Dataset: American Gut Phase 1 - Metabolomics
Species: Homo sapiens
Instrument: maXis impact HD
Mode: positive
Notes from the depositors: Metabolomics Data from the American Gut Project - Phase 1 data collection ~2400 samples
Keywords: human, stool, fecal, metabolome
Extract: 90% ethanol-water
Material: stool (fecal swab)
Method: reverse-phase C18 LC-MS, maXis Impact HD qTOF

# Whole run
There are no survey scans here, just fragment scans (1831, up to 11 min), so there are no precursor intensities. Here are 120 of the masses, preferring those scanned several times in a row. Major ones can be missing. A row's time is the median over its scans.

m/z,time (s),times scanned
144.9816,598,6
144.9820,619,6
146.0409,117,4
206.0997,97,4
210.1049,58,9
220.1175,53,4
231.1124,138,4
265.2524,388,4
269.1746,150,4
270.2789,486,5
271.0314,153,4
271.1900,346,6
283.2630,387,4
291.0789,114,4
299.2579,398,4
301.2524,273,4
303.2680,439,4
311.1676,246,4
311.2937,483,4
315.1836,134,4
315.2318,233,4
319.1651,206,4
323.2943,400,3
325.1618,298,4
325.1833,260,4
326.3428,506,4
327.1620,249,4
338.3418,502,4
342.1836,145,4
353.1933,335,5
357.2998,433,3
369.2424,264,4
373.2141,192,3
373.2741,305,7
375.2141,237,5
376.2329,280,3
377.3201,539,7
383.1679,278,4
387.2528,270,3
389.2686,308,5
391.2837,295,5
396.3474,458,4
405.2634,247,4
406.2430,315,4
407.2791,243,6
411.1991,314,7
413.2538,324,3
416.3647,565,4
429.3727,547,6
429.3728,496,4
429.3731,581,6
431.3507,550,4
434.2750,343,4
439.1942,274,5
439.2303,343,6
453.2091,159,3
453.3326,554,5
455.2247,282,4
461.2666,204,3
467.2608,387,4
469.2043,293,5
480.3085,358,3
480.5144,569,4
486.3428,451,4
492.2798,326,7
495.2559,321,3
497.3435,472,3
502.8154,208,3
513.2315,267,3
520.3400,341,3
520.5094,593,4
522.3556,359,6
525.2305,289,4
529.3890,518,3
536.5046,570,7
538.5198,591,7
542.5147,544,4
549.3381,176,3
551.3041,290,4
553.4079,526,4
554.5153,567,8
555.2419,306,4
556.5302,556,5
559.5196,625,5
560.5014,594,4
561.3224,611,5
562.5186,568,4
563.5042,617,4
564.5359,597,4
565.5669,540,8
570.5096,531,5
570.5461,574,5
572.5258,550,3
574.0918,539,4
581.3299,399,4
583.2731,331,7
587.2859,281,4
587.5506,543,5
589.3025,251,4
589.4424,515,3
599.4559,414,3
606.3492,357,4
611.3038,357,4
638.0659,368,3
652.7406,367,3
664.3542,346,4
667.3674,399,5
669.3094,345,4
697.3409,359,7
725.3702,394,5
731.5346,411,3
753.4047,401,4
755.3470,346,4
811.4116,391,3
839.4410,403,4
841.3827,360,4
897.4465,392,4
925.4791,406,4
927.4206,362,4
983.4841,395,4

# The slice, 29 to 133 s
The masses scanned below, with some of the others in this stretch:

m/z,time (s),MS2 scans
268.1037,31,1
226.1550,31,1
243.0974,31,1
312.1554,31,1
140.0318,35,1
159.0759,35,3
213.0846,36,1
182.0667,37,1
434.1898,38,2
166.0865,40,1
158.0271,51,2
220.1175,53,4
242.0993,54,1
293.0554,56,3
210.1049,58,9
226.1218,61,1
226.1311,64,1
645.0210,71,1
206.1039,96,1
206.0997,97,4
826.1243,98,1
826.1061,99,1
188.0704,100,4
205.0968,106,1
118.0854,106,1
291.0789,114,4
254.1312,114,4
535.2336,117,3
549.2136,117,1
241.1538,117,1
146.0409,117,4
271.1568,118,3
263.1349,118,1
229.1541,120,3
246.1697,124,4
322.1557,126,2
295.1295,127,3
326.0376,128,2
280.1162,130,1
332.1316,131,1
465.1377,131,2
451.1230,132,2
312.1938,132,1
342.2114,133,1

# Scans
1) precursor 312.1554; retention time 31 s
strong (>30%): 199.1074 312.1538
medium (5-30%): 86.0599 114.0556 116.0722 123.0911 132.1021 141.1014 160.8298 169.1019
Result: Low-mass fragments fit 132.1021 C6H14NO2+, 123.0911 C7H11N2+, 86.0599 C4H8NO+.

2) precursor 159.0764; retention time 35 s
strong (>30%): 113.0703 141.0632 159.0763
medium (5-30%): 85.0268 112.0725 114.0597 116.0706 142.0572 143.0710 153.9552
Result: Likely formula C6H10N2O3 ([M+H]+, ion C6H11N2O3+).

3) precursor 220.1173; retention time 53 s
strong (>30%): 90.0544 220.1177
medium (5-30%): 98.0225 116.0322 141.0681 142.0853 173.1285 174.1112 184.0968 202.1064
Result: [M+H]+ of C9H17NO5, probably pantothenic acid, CC(C)(CO)C(O)C(=O)NCCC(=O)O. Class: Organooxygen compounds. A better scan would help confirm this.
Chance of each structure for C9H17NO5 [M+H]+: 0.86 pantothenic acid, CC(C)(CO)C(O)C(=O)NCCC(=O)O | 0.14 something else
Peak formulas, by exact mass: 90.0544 = C3H8NO2+ | 98.0225 = C4H4NO2+ | 142.0853 = C7H12NO2+ | 174.1112 = C8H16NO3+ | 184.0968 = C9H14NO3+ | 202.1064 = C9H16NO4+ | 220.1177 = C9H18NO5+ (precursor)

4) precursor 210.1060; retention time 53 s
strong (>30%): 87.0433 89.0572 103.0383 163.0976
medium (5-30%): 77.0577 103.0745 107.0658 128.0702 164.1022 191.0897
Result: Low-mass fragments fit 103.0383 C4H7O3+.

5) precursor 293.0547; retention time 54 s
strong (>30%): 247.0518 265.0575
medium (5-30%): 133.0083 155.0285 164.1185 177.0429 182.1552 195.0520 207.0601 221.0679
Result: Best ion formula, uncertain: C16H9N2O4+. A better scan would help confirm this.

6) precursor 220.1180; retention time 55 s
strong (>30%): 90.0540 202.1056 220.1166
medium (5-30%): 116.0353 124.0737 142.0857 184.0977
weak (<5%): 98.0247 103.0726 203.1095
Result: C9H17NO5, seen as [M+H]+. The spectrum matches pantothenic acid, OC(=O)CCNC(=O)C(O)C(C)(C)CO (MSI level 2). Compound class: Organic oxygen compounds > Organooxygen compounds.
Peak formulas, by exact mass: 90.0540 = C3H8NO2+ | 142.0857 = C7H12NO2+ | 220.1166 = C9H18NO5+ (precursor)

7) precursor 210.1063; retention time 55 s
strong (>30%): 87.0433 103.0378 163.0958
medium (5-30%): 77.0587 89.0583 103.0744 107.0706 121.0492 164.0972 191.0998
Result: Low-mass fragments fit 77.0587 C3H9O2+.

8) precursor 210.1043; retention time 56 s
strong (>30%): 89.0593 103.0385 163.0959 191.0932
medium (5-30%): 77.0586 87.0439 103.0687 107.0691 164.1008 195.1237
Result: Unknown.

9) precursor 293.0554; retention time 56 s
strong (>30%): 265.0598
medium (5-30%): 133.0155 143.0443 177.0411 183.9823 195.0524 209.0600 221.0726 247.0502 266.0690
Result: Reads as metal adduct ion.

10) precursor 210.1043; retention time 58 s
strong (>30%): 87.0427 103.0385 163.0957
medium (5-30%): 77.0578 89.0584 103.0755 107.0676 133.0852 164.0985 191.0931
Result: Unknown.

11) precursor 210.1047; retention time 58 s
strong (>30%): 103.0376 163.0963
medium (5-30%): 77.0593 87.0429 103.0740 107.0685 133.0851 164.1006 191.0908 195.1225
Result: No annotation.

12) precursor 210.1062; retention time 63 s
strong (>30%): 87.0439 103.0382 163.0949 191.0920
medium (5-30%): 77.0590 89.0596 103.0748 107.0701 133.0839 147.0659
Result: Low-mass fragments fit 103.0382 C4H7O3+, 77.0590 C3H9O2+.

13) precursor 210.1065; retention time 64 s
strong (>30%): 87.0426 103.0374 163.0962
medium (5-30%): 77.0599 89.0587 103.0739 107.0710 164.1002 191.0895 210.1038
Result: No annotation.

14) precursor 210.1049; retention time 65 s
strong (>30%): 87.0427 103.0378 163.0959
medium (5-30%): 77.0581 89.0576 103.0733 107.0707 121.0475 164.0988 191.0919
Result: No annotation.

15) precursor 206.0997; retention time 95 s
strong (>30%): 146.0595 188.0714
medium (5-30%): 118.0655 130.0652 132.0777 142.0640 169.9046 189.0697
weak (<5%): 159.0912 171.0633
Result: Best ion formula, uncertain: C11H13N2O2+. What was isolated is the M+1 isotope of that ion.

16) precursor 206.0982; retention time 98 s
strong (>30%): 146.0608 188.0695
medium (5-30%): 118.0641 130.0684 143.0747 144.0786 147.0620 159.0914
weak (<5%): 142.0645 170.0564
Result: Low-mass fragments fit 118.0641 C8H8N+.

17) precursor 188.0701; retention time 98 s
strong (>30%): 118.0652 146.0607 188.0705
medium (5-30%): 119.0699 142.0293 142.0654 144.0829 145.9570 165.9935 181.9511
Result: Composition C11H10NO2+; not identified further.

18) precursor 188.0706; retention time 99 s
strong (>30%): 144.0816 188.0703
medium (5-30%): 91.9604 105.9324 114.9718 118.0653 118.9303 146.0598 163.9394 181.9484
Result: Composition C11H10NO2+; not identified further.

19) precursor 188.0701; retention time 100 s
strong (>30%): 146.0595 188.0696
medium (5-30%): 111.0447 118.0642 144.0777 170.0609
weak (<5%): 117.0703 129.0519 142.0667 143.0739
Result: Composition C11H10NO2+; not identified further.
Peak formulas, by exact mass: 117.0703 = C9H9+ | 118.0642 = C8H8N+ | 146.0595 = C9H8NO+ | 188.0696 = C11H10NO2+ (precursor)

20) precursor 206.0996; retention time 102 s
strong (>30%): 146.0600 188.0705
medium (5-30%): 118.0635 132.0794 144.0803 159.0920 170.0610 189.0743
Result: [M+H]+ of C11H12N2O2, probably Tryptophan, NC(Cc1c[nH]c2ccccc12)C(=O)O. Class: Indoles and derivatives. What was isolated is the M+1 isotope of that ion.

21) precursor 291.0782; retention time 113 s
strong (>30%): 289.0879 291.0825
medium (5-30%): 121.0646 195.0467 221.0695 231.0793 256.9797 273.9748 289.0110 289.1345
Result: Low-mass fragments fit 121.0646 C8H9O+.

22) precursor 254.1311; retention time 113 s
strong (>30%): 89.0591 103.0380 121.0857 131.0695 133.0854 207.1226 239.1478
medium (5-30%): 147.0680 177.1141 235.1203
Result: No annotation.

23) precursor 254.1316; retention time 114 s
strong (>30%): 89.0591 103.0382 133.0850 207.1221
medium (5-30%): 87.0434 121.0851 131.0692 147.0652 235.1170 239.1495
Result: Unknown.

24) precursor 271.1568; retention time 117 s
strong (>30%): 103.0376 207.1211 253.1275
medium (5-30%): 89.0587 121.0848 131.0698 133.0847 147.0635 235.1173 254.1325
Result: Low-mass fragments fit 121.0848 C5H13O3+.

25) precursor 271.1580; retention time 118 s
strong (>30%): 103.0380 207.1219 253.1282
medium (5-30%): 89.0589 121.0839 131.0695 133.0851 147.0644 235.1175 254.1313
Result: Unassigned.

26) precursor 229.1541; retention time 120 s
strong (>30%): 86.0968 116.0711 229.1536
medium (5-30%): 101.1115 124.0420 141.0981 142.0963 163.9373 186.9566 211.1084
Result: [M+H]+ of C11H20N2O3; a weak lead is H-Ile-Pro-OH, CCC(C)C(N)C(=O)N1CCCC1C(=O)O or something close to it. Class: Carboxylic acids and derivatives.
Chance of each structure for C11H20N2O3 [M+H]+: 0.36 H-Ile-Pro-OH, CCC(C)C(N)C(=O)N1CCCC1C(=O)O | 0.10 Leucylproline, CC(C)CC(N)C(=O)N1CCCC1C(=O)O | 0.54 something else
Peak formulas, by exact mass: 86.0968 = C5H12N+ | 116.0711 = C5H10NO2+ | 229.1536 = C11H21N2O3+ (precursor)

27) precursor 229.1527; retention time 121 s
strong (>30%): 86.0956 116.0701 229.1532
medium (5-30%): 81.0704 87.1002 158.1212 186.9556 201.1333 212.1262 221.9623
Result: Low-mass fragments fit 116.0701 C5H10NO2+, 86.0956 C5H12N+.

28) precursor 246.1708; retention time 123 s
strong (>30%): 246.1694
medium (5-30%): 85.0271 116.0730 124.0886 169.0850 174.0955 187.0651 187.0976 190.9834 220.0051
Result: Composition C12H24NO4+; not identified further. A better scan would help confirm this.

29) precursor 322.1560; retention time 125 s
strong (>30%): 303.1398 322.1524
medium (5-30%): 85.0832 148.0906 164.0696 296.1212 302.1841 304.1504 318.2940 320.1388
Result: Best ion formula, uncertain: C19H20N3O2+. A better scan would help confirm this.

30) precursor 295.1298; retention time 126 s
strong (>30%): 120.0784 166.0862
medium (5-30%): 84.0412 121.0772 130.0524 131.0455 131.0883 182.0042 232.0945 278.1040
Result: Precursor loses C5H7NO3 to 166.0862. Low-mass fragments fit 166.0862 C9H12NO2+. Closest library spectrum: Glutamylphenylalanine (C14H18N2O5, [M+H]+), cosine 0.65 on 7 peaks; too weak to name it.

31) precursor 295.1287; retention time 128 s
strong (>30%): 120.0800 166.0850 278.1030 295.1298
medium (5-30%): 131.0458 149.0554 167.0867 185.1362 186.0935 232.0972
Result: Precursor loses C5H7NO3 to 166.0850. Low-mass fragments fit 120.0800 C8H10N+.

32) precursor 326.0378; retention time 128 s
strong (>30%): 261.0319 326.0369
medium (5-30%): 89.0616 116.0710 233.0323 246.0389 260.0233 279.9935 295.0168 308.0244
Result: [M+H]+ of C11H11N5O3S2, probably Urothion, CSc1c(C(O)CO)sc2nc3nc(N)[nH]c(=O)c3nc12.

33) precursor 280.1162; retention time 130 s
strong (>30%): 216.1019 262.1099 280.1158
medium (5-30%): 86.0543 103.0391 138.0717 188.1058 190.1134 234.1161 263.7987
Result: Low-mass fragments fit 103.0391 C4H7O3+.

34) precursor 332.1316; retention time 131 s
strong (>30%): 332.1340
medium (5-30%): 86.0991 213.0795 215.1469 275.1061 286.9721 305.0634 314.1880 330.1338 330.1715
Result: Not annotated.

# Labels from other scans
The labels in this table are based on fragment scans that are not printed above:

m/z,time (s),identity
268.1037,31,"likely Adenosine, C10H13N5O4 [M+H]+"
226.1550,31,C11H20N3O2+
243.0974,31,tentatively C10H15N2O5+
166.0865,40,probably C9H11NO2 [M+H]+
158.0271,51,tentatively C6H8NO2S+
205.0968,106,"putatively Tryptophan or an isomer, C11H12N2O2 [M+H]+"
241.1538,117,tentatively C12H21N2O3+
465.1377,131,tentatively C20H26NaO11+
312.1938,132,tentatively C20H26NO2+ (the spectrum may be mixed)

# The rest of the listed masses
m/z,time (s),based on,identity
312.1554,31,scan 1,not assigned
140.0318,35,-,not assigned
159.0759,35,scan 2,probably C6H10N2O3 [M+H]+
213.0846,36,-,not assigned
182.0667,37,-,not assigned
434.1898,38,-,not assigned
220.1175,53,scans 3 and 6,"likely pantothenic acid, C9H17NO5 [M+H]+"
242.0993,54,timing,probably [M+Na]+ of the molecule that gives 220.1175 (likely pantothenic acid)
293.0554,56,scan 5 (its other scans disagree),tentatively C16H9N2O4+
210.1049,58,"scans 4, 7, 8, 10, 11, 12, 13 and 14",not assigned
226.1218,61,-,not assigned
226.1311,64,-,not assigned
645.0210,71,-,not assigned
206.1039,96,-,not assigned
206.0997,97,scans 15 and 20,perhaps an isotope peak of C11H13N2O2+
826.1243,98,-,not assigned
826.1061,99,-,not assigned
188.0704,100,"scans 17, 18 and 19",probably C11H10NO2+
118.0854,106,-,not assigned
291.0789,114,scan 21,not assigned
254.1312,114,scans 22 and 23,not assigned
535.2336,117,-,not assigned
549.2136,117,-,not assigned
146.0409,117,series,"likely a PEG-type polymer or detergent, one of a series 44.026 Da apart in neutral mass"
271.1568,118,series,"likely a PEG-type polymer or detergent, one of a series 44.026 Da apart in neutral mass"
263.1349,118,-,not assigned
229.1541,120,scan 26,"tentatively H-Ile-Pro-OH or an isomer, C11H20N2O3 [M+H]+"
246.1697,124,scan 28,probably C12H24NO4+
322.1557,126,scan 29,tentatively C19H20N3O2+
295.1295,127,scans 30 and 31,not assigned
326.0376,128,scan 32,"likely Urothion, C11H11N5O3S2 [M+H]+"
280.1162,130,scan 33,not assigned
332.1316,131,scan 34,not assigned
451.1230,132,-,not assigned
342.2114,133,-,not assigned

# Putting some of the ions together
- At 53 s, 2 masses probably come from one molecule, likely pantothenic acid (C9H17NO5): 220.1175 [M+H]+ and 242.0993 [M+Na]+.